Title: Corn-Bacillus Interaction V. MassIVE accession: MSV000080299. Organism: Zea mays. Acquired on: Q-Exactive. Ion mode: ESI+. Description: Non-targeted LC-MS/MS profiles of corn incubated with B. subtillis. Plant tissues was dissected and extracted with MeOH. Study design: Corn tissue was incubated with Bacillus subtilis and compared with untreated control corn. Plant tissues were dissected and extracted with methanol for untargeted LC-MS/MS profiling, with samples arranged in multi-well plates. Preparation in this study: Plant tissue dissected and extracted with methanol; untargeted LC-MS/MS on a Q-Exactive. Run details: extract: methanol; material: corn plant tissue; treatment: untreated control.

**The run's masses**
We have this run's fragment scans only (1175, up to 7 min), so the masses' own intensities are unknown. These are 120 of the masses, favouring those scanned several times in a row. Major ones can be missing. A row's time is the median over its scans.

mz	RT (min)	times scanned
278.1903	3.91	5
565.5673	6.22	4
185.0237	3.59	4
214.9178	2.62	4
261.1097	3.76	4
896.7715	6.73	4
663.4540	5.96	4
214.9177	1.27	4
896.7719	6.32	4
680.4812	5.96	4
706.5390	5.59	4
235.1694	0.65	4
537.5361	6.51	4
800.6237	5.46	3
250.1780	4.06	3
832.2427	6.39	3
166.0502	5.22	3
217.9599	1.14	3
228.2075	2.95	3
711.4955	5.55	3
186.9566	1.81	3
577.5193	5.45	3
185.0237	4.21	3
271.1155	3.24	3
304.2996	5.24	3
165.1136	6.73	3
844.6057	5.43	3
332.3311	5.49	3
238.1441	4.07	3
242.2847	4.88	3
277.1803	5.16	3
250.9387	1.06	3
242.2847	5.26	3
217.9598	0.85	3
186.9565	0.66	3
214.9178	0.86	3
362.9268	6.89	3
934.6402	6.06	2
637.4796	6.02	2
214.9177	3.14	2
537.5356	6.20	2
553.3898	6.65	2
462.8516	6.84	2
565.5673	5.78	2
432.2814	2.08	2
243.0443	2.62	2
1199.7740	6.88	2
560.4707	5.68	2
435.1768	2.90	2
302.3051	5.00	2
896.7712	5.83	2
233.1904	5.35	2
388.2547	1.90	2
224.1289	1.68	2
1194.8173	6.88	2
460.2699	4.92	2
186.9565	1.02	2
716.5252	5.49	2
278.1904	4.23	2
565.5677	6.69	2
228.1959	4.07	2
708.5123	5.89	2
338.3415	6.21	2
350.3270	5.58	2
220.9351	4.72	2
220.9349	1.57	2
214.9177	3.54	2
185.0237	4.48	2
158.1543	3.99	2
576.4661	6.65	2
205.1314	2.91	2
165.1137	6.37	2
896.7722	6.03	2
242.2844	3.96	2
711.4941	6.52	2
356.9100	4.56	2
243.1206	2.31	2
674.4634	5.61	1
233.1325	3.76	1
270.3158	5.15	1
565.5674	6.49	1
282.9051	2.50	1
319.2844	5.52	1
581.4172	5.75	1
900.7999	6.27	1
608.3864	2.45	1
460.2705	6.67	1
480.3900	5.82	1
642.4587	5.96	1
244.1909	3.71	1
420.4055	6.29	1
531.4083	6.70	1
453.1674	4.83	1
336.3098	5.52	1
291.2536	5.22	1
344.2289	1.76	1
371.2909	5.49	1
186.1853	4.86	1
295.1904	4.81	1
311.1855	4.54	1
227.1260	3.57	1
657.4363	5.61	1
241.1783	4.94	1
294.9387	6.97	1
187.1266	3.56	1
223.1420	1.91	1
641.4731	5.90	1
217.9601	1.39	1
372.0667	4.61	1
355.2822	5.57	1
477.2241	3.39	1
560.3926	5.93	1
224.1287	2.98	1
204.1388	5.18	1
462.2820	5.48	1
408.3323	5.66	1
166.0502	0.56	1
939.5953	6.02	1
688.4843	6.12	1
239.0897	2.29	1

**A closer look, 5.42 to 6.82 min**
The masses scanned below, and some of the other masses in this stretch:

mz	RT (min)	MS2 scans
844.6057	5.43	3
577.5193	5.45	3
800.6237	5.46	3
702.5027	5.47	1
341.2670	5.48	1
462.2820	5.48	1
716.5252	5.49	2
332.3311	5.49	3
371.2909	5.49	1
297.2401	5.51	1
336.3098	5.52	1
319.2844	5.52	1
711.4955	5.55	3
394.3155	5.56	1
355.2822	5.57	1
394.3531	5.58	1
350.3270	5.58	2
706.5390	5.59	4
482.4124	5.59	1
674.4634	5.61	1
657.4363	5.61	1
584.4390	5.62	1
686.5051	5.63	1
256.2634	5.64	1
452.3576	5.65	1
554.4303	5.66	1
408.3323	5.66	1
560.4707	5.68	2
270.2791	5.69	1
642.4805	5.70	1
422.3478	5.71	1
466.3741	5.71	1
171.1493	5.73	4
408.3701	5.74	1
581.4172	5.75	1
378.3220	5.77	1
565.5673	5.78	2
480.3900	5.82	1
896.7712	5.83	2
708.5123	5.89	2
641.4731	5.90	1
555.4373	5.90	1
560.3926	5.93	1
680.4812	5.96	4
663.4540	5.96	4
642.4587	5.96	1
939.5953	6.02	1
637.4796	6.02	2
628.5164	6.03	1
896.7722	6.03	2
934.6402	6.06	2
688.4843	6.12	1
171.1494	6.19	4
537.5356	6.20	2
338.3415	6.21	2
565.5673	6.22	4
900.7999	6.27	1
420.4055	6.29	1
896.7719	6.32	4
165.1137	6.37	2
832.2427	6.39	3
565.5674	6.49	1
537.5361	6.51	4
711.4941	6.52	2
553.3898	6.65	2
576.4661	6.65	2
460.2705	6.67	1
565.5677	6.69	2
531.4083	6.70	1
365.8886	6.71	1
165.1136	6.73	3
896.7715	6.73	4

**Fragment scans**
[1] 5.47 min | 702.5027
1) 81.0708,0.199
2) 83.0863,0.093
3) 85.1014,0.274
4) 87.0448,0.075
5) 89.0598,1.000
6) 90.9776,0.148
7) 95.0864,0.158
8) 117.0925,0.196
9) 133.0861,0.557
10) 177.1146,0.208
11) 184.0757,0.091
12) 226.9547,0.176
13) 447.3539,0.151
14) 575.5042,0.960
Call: Tentative composition C38H73NO8P+. A better scan would help confirm this. Confidence 0.67.
Peak formulas, by exact mass: 575.5042: C37H67O4+; 184.0757: C12H10NO+; 95.0864: C7H11+; 87.0448: C4H7O2+; 85.1014: C6H13+; 83.0863: C6H11+; 81.0708: C6H9+

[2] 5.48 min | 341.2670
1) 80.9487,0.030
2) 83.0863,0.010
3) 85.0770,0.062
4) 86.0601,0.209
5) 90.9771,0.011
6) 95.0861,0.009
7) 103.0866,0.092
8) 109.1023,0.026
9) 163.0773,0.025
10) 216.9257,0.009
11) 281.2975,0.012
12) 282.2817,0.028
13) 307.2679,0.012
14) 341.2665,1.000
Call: Not annotated.

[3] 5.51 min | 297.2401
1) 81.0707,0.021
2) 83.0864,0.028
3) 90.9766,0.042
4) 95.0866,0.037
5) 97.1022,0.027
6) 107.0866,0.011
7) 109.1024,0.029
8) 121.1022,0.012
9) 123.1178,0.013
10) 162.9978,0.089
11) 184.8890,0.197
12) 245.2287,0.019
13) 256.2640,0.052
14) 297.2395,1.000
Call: Unknown.

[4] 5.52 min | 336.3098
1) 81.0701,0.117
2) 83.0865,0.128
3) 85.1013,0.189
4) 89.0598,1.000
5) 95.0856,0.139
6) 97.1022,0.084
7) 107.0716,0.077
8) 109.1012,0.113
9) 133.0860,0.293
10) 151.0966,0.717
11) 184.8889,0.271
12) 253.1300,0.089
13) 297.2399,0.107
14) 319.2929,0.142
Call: Likely Triethylene Glycol Monododecyl Ether, CCCCCCCCCCCCOCCOCCOCCO or a close isomer (C18H38O4, [M+NH4]+). Confidence 0.76.
Peak formulas, by exact mass: 151.0966: C6H15O4+; 109.1012: C8H13+; 97.1022: C7H13+; 95.0856: C7H11+; 85.1013: C6H13+; 83.0865: C6H11+; 81.0701: C6H9+

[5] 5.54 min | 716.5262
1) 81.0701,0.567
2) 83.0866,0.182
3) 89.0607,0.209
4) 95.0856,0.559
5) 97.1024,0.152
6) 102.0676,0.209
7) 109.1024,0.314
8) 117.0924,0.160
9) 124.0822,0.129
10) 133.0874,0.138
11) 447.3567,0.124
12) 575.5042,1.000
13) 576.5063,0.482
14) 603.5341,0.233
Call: Ion formula C39H75NO8P+; adduct and structure open. Confidence 0.99. Likely class: Glycerophospholipids.
Peak formulas, by exact mass: 575.5042: C37H67O4+; 95.0856: C7H11+; 83.0866: C6H11+; 81.0701: C6H9+

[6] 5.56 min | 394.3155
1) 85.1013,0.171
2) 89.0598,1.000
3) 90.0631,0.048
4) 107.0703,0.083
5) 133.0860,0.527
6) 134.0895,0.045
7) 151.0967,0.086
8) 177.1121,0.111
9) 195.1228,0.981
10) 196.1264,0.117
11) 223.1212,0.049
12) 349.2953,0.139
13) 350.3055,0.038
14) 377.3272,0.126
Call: Ion C20H44NO6+, likely [M+NH4]+ of C20H40O6; structure open. Confidence 0.92.
Peak formulas, by exact mass: 349.2953: C19H41O5+; 195.1228: C8H19O5+; 177.1121: C8H17O4+; 151.0967: C6H15O4+; 133.0860: C6H13O3+; 107.0703: C4H11O3+; 89.0598: C4H9O2+; 85.1013: C6H13+
Chance of each structure for C20H40O6 [M+NH4]+: CCCCCCCCCCCOCCOCCOCCOCCOC=O (in silico) (0.11); CCCCCCCCC=COCCOCCOCCOCCOCCO (in silico) (0.03); other (0.86)

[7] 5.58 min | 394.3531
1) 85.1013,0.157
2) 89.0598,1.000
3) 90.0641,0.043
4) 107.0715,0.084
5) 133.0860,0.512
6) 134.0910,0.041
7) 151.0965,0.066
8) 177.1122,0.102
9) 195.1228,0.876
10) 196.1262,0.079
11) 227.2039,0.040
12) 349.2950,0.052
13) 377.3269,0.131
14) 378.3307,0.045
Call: Ion C21H48NO5+, likely [M+NH4]+ of C21H44O5; structure open. Confidence 0.97. Likely class: Organooxygen compounds.
Peak formulas, by exact mass: 377.3269: C21H45O5+; 349.2950: C19H41O5+; 195.1228: C8H19O5+; 151.0965: C6H15O4+; 85.1013: C6H13+
Chance of each structure for C21H44O5 [M+NH4]+: 2-[2-[2-(2-tridecoxyethoxy)ethoxy]ethoxy]ethanol, CCCCCCCCCCCCCOCCOCCOCCOCCO (0.13); 2-[2-[2-(2-tridecan-7-yloxyethoxy)ethoxy]ethoxy]ethanol, CCCCCCC(CCCCCC)OCCOCCOCCOCCO (0.06); CCCCCCCCCCCC(C)OCCOCCOCCOCCO (in silico) (0.04); other (0.77)

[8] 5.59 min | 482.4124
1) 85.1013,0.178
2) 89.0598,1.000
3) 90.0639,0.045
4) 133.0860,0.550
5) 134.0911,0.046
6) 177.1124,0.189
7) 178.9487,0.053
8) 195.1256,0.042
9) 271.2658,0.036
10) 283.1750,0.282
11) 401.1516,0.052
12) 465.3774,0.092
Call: Unassigned.

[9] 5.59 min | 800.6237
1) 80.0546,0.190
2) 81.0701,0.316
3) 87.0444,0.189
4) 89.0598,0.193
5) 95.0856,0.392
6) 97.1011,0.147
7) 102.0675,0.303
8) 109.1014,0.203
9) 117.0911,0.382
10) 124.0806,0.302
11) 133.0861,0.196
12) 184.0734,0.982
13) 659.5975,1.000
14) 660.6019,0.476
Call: Ion formula C45H87NO8P+; adduct and structure open. Confidence 0.97. Likely class: Glycerophospholipids.
Peak formulas, by exact mass: 659.5975: C43H79O4+; 184.0734: C5H15NO4P+; 117.0911: C6H13O2+; 109.1014: C8H13+; 97.1011: C7H13+; 95.0856: C7H11+; 87.0444: C4H7O2+; 81.0701: C6H9+

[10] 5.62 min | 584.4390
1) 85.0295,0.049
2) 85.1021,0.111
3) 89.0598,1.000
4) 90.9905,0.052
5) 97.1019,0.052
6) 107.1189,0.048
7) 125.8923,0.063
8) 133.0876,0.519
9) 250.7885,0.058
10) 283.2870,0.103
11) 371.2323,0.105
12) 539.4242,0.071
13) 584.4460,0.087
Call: Tentative composition C29H62NO10+. Confidence 0.58.
Peak formulas, by exact mass: 97.1019: C7H13+; 89.0598: C4H9O2+; 85.1021: C6H13+; 85.0295: C4H5O2+
Chance of each structure for C29H58O10 [M+NH4]+: CCCCCCCCCCCCC(=O)OCCOCCOCCOCCOCCOCCOCCOCCO (in silico) (0.16); other (0.84)

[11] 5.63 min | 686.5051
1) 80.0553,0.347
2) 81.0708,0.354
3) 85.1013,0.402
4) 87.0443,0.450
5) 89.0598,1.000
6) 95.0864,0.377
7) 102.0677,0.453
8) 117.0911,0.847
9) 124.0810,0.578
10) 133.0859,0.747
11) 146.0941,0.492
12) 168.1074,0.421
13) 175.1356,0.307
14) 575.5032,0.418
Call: Not annotated.

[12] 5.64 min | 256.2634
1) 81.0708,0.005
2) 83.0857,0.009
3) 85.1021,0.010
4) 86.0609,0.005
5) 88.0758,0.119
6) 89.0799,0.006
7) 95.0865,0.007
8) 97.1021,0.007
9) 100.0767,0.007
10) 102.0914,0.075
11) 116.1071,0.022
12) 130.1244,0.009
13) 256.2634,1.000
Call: [M+H]+ of C16H33NO. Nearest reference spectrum Palmitamide, C(CC)CCCCCCCCCCCCC(N)=O; the fit is partial, so an isomer is as likely. Chain isomers are possible.
Peak formulas, by exact mass: 256.2634: C16H34NO+ precursor; 116.1071: C6H14NO+; 102.0914: C5H12NO+; 100.0767: C5H10NO+; 97.1021: C7H13+; 95.0865: C7H11+; 88.0758: C4H10NO+; 86.0609: C4H8NO+; 85.1021: C6H13+; 83.0857: C6H11+; 81.0708: C6H9+

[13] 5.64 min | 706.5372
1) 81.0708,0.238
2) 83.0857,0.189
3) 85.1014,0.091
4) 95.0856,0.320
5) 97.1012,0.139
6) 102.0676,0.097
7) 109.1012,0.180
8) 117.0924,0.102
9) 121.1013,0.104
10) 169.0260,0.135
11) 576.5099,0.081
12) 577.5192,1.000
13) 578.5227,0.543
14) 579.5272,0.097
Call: Candidate ion formulas, none certain: C38H77NO8P+ 0.60. Top candidate: [M+H]+ of C38H76NO8P. Assuming C38H77NO8P+: assigned ions: 577.5192 C37H69O4+, 576.5099 C33H71NO4P+, 169.0260 C4H10O5P+, 121.1013 C9H13+, 109.1012 C8H13+, 97.1012 C7H13+, 95.0856 C7H11+, 85.1014 C6H13+, 83.0857 C6H11+, 81.0708 C6H9+.

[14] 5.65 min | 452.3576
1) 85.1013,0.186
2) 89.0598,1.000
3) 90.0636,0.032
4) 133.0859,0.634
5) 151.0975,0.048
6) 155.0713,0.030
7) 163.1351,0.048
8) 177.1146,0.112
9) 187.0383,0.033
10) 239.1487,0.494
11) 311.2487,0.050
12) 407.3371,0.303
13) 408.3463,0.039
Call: Ion C23H50NO7+, likely [M+NH4]+ of C23H46O7; structure open. Confidence 0.94. Likely class: Carboxylic acids and derivatives.
Peak formulas, by exact mass: 407.3371: C22H47O6+; 239.1487: C10H23O6+; 177.1146: C11H15NO+•; 151.0975: C6H15O4+; 133.0859: C6H13O3+; 89.0598: C4H9O2+; 85.1013: C6H13+
Chance of each structure for C23H46O7 [M+NH4]+: C=CCCCCCCCCCOCCOCCOCCOCCOCCOCCO (0.08); CCCCCCCCCCCCOCCOCCOCCOCCOCCOC=O (in silico) (0.08); other (0.84)

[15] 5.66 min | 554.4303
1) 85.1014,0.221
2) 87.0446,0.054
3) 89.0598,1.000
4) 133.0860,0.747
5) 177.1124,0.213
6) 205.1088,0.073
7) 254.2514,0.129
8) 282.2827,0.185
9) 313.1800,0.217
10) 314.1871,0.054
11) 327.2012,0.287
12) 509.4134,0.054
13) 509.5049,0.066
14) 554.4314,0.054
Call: Ion C28H60NO9+, likely [M+NH4]+ of C28H56O9; structure open. Confidence 0.91. Likely class: Carboxylic acids and derivatives.
Peak formulas, by exact mass: 554.4314: C28H60NO9+ precursor; 327.2012: C14H31O8+; 177.1124: C8H17O4+; 133.0860: C6H13O3+; 89.0598: C4H9O2+; 87.0446: C4H7O2+; 85.1014: C6H13+
Chance of each structure for C28H56O9 [M+NH4]+: CCCCCCCCCCCCCOCCOCCOCCOCCOCCOCCOCCOC=O (in silico) (0.14); other (0.86)

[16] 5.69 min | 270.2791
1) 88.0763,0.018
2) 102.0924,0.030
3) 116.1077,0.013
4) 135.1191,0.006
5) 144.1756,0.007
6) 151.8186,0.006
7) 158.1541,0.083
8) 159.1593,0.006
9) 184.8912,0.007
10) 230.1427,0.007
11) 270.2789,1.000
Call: Ion C17H36NO+, likely [M+H]+ of C17H35NO; structure open. Confidence 0.94.
Peak formulas, by exact mass: 270.2789: C17H36NO+ precursor; 158.1541: C9H20NO+; 144.1756: C9H22N+; 116.1077: C6H14NO+; 102.0924: C5H12NO+; 88.0763: C4H10NO+
Chance of each structure for C17H35NO [M+H]+: N-octylnonanamide, CCCCCCCCNC(=O)CCCCCCCC (0.14); N-(2-ethylhexyl)-3,5,5-trimethylhexanamide, CCCCC(CC)CNC(=O)CC(C)CC(C)(C)C (0.09); 7-methyl-N-octyloctanamide, CCCCCCCCNC(=O)CCCCCC(C)C (0.06); other (0.71)

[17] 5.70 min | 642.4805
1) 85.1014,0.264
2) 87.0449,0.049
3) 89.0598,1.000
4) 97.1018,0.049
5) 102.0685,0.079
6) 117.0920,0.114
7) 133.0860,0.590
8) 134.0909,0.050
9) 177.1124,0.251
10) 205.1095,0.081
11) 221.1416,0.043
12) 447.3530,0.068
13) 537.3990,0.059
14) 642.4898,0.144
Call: Ion C32H68NO11+, likely [M+NH4]+ of C32H64O11; structure open. Confidence 0.94. Likely class: Carboxylic acids and derivatives.
Peak formulas, by exact mass: 537.3990: C28H57O9+; 177.1124: C8H17O4+; 133.0860: C6H13O3+; 117.0920: C6H13O2+; 97.1018: C7H13+; 89.0598: C4H9O2+; 87.0449: C4H7O2+; 85.1014: C6H13+

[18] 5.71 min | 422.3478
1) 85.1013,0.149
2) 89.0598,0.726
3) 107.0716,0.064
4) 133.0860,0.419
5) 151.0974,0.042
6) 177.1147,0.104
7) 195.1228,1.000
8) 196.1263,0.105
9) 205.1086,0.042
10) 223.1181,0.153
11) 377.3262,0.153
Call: Ion C22H48NO6+, likely [M+NH4]+ of C22H44O6; structure open. Confidence 0.94. Likely class: Carboxylic acids and derivatives.
Peak formulas, by exact mass: 377.3262: C21H45O5+; 223.1181: C9H19O6+; 195.1228: C8H19O5+; 151.0974: C6H15O4+; 85.1013: C6H13+
Chance of each structure for C22H44O6 [M+NH4]+: CCCCCCCCCCCCCOCCOCCOCCOCCOC=O (in silico) (0.12); other (0.88)

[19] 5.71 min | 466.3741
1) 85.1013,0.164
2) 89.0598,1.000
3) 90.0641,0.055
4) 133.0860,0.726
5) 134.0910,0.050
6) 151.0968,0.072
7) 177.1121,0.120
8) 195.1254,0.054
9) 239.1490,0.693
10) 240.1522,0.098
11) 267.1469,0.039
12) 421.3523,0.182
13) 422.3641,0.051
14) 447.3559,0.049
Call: Ion C24H52NO7+, likely [M+NH4]+ of C24H48O7; structure open. Confidence 0.96. Likely class: Carboxylic acids and derivatives.
Peak formulas, by exact mass: 421.3523: C23H49O6+; 239.1490: C10H23O6+; 151.0968: C6H15O4+; 85.1013: C6H13+

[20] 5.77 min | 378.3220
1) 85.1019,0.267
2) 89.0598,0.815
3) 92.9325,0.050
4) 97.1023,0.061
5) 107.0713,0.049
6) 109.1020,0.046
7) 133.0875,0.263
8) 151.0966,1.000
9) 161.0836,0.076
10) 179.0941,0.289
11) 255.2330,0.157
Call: Ion C20H44NO5+, likely [M+NH4]+ of C20H40O5; structure open. Confidence 0.95.
Peak formulas, by exact mass: 151.0966: C6H15O4+; 109.1020: C8H13+; 107.0713: C4H11O3+; 97.1023: C7H13+; 85.1019: C6H13+
Chance of each structure for C20H40O5 [M+NH4]+: CCCCCCCCCCCCCOCCOCCOCCOC=O (in silico) (0.18); other (0.82)

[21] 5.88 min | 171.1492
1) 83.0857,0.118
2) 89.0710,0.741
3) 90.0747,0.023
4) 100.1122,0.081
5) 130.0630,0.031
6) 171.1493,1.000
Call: Ion C9H19N2O+, likely [M+H]+ of C9H18N2O; structure open. Confidence 0.93.
Peak formulas, by exact mass: 171.1493: C9H19N2O+ precursor; 100.1122: C6H14N+; 89.0710: C3H9N2O+; 83.0857: C6H11+
Chance of each structure for C9H18N2O [M+H]+: 2-amino-N-cyclohexylpropanamide, CC(N)C(=O)NC1CCCCC1 (0.08); 2-(methylamino)-N-(1-methylcyclopentyl)acetamide, CNCC(=O)NC1(C)CCCC1 (0.04); 1-Cyclohexyl-3-ethylurea, CCNC(=O)NC1CCCCC1 (0.04); other (0.84)

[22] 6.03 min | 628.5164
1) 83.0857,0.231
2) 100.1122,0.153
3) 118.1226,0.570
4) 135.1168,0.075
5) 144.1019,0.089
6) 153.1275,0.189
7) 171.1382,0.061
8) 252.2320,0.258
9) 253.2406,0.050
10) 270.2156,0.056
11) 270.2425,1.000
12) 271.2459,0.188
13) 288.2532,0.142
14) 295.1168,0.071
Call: Ion C36H70NO7+, likely [M+H]+ of C36H69NO7; structure open. Confidence 0.97.
Peak formulas, by exact mass: 288.2532: C16H34NO3+; 270.2425: C16H32NO2+; 252.2320: C16H30NO+; 171.1382: C10H19O2+; 153.1275: C10H17O+; 144.1019: C7H14NO2+; 135.1168: C10H15+; 118.1226: C6H16NO+; 100.1122: C6H14N+; 83.0857: C6H11+
Chance of each structure for C36H69NO7 [M+H]+: CCCCCCCC(O)CC(=O)OC(CCCCCCC)CC(=O)OC(CCCCCCC)CC(=O)NC(CO)CC(C)C (in silico) (0.16); other (0.84)

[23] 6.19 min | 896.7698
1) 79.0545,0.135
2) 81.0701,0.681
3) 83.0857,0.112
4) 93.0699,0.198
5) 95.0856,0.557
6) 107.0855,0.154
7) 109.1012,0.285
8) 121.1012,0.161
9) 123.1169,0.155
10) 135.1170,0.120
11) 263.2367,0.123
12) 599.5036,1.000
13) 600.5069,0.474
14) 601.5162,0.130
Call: Lipid: TG 54:6 (C57H98O6, [M+NH4]+).
Peak formulas, by exact mass: 601.5162: C39H69O4+; 599.5036: C39H67O4+; 263.2367: C18H31O+; 135.1170: C10H15+; 123.1169: C9H15+; 121.1012: C9H13+; 109.1012: C8H13+; 107.0855: C8H11+; 95.0856: C7H11+; 93.0699: C7H9+; 83.0857: C6H11+; 81.0701: C6H9+; 79.0545: C6H7+

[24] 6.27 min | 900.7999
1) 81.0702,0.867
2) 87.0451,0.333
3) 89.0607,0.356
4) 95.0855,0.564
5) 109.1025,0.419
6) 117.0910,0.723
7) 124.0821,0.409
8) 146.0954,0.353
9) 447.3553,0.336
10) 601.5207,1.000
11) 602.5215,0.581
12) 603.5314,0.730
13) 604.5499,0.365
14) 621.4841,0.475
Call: Ion formula C57H106NO6+; adduct and structure open. Confidence 0.97. Likely class: Glycerolipids.
Peak formulas, by exact mass: 604.5499: C35H74NO6+; 601.5207: C39H69O4+; 117.0910: C6H13O2+; 95.0855: C7H11+; 87.0451: C4H7O2+; 81.0702: C6H9+

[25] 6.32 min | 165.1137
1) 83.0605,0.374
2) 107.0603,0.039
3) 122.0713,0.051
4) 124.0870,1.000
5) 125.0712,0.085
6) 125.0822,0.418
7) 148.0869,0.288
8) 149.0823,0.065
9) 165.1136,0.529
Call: Ion formula C8H13N4+; adduct and structure open. Confidence 1.00.
Peak formulas, by exact mass: 165.1136: C8H13N4+ precursor; 149.0823: C7H9N4+; 148.0869: C8H10N3+; 125.0822: C5H9N4+; 124.0870: C6H10N3+; 122.0713: C6H8N3+; 83.0605: C4H7N2+

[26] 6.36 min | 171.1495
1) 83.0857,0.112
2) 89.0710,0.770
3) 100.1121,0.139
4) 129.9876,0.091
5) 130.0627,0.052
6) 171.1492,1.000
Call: Ion C9H19N2O+, likely [M+H]+ of C9H18N2O; structure open. Confidence 0.96.
Peak formulas, by exact mass: 171.1492: C9H19N2O+ precursor; 100.1121: C6H14N+; 89.0710: C3H9N2O+; 83.0857: C6H11+
Chance of each structure for C9H18N2O [M+H]+: 1-Cyclohexyl-3-ethylurea, CCNC(=O)NC1CCCCC1 (0.23); 2-amino-N-cyclohexylpropanamide, CC(N)C(=O)NC1CCCCC1 (0.07); other (0.70)

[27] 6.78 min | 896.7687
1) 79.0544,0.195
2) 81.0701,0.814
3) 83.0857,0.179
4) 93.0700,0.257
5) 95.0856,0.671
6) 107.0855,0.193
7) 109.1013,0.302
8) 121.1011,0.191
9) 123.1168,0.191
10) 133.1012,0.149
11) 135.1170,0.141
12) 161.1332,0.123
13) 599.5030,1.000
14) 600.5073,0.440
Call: [M+NH4]+ of TG 54:6, C57H98O6 (rule-based lipid annotation).
Peak formulas, by exact mass: 599.5030: C39H67O4+; 161.1332: C12H17+; 135.1170: C10H15+; 133.1012: C10H13+; 123.1168: C9H15+; 121.1011: C9H13+; 109.1013: C8H13+; 107.0855: C8H11+; 95.0856: C7H11+; 93.0700: C7H9+; 83.0857: C6H11+; 81.0701: C6H9+; 79.0544: C6H7+

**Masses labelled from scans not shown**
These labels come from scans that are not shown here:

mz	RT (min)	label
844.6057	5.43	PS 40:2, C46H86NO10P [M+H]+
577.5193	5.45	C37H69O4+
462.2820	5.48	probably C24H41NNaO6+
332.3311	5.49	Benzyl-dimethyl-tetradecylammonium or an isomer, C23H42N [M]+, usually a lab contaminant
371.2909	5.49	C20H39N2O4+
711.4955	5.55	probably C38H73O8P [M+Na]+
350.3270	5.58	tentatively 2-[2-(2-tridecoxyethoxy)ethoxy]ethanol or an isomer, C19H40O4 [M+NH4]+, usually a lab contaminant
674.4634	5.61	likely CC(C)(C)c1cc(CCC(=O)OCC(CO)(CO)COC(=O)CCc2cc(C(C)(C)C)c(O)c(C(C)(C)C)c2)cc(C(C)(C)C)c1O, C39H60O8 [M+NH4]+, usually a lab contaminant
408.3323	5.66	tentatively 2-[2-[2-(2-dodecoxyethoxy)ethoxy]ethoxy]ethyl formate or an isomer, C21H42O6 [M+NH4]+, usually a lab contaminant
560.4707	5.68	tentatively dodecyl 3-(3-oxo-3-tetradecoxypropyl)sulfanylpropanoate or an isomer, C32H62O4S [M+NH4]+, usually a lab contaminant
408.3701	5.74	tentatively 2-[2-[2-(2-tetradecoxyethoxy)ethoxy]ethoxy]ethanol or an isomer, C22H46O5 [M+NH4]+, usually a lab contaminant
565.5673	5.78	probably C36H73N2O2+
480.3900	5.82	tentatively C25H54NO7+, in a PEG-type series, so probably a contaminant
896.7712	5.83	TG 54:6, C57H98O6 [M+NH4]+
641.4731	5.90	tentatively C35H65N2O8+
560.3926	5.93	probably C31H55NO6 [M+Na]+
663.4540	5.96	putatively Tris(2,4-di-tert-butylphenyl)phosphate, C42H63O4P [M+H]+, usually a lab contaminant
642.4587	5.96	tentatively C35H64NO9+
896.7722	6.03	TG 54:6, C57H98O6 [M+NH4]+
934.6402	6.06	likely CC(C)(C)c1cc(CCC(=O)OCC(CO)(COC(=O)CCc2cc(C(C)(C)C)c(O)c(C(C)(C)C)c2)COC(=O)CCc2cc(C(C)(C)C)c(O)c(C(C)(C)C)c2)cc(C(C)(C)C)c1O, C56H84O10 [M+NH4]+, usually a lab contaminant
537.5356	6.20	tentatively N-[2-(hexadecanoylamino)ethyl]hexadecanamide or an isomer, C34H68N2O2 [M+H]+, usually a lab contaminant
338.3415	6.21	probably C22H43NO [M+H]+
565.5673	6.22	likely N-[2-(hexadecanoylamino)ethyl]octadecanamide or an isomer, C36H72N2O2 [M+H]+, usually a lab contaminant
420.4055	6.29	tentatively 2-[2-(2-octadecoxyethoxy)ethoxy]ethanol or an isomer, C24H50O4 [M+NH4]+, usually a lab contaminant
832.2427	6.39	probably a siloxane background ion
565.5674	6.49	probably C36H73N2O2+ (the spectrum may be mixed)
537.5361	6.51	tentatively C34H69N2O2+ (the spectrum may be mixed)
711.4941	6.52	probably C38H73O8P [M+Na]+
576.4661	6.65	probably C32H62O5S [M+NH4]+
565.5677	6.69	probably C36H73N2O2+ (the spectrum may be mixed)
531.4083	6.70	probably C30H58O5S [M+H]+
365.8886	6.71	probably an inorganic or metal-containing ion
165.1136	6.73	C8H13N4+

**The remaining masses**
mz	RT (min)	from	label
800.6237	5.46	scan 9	C45H87NO8P+
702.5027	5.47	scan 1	tentatively C38H73NO8P+
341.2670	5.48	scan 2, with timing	probably [M+Na]+ of the molecule that gives 336.3098 (likely Triethylene Glycol Monododecyl Ether or an isomer), usually a lab contaminant
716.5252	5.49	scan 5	C39H75NO8P+
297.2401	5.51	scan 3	not assigned
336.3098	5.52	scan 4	likely Triethylene Glycol Monododecyl Ether or an isomer, C18H38O4 [M+NH4]+, usually a lab contaminant
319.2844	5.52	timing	probably [M+H]+ of the molecule that gives 336.3098 (likely Triethylene Glycol Monododecyl Ether or an isomer), usually a lab contaminant
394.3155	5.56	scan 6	probably C20H40O6 [M+NH4]+
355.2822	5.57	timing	probably [M+Na]+ of the molecule that gives 350.3270 (tentatively 2-[2-(2-tridecoxyethoxy)ethoxy]ethanol or an isomer), usually a lab contaminant
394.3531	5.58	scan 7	probably C21H44O5 [M+NH4]+
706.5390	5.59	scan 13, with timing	probably [M+NH4]+ of the molecule that gives 711.4955 (C38H73O8P)
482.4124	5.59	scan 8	not assigned
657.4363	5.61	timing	probably [M+H]+ of the molecule that gives 674.4634 (C39H60O8), usually a lab contaminant
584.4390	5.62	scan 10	tentatively C29H62NO10+
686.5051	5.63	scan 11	not assigned
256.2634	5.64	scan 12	tentatively Palmitamide or an isomer, C16H33NO [M+H]+, usually a lab contaminant
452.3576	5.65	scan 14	probably C23H46O7 [M+NH4]+
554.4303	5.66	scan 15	probably C28H56O9 [M+NH4]+, in a PEG-type series, so probably a contaminant
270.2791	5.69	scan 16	probably C17H35NO [M+H]+
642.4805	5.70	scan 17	probably C32H64O11 [M+NH4]+
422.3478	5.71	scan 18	probably C22H44O6 [M+NH4]+, in a PEG-type series, so probably a contaminant
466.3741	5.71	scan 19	probably C24H48O7 [M+NH4]+, in a PEG-type series, so probably a contaminant
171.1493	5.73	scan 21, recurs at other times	probably C9H18N2O [M+H]+ (perhaps background, or a peak's tail)
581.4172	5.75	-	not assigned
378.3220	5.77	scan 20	probably C20H40O5 [M+NH4]+, in a PEG-type series, so probably a contaminant
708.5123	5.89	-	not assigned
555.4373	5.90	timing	probably [M+NH4]+ of the molecule that gives 560.3926 (C31H55NO6)
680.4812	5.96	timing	probably [M+NH4]+ of the molecule that gives 663.4540 (putatively Tris(2,4-di-tert-butylphenyl)phosphate), usually a lab contaminant
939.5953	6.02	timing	probably [M+Na]+ of the molecule that gives 934.6402 (C56H84O10), usually a lab contaminant
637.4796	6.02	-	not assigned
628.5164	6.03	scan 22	probably C36H69NO7 [M+H]+
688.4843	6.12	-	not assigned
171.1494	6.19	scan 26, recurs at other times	probably C9H18N2O [M+H]+ (perhaps background, or a peak's tail)
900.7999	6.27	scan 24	C57H106NO6+
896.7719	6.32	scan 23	TG 54:6, C57H98O6 [M+NH4]+
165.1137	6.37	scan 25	C8H13N4+
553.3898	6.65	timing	probably [M+Na]+ of the molecule that gives 531.4083 (C30H58O5S)
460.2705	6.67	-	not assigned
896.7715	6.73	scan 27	TG 54:6, C57H98O6 [M+NH4]+

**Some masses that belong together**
- At 5.52 min, 3 masses probably come from one molecule, likely Triethylene Glycol Monododecyl Ether or an isomer (C18H38O4), usually a lab contaminant: 336.3098 [M+NH4]+, 319.2844 [M+H]+ and 341.2670 [M+Na]+.
- At 5.55 min, 2 masses probably come from one molecule, C38H73O8P: 711.4955 [M+Na]+ and 706.5390 [M+NH4]+.
- At 5.58 min, 2 masses probably come from one molecule, tentatively 2-[2-(2-tridecoxyethoxy)ethoxy]ethanol or an isomer (C19H40O4), usually a lab contaminant: 350.3270 [M+NH4]+ and 355.2822 [M+Na]+.
- At 5.61 min, 2 masses probably come from one molecule, likely CC(C)(C)c1cc(CCC(=O)OCC(CO)(CO)COC(=O)CCc2cc(C(C)(C)C)c(O)c(C(C)(C)C)c2)cc(C(C)(C)C)c1O (C39H60O8), usually a lab contaminant: 674.4634 [M+NH4]+ and 657.4363 [M+H]+.
- At 5.93 min, 2 masses probably come from one molecule, C31H55NO6: 560.3926 [M+Na]+ and 555.4373 [M+NH4]+.
- At 5.96 min, 2 masses probably come from one molecule, putatively Tris(2,4-di-tert-butylphenyl)phosphate (C42H63O4P), usually a lab contaminant: 663.4540 [M+H]+ and 680.4812 [M+NH4]+.
- At 6.06 min, 2 masses probably come from one molecule, likely CC(C)(C)c1cc(CCC(=O)OCC(CO)(COC(=O)CCc2cc(C(C)(C)C)c(O)c(C(C)(C)C)c2)COC(=O)CCc2cc(C(C)(C)C)c(O)c(C(C)(C)C)c2)cc(C(C)(C)C)c1O (C56H84O10), usually a lab contaminant: 934.6402 [M+NH4]+ and 939.5953 [M+Na]+.
- At 6.70 min, 2 masses probably come from one molecule, C30H58O5S: 531.4083 [M+H]+ and 553.3898 [M+Na]+.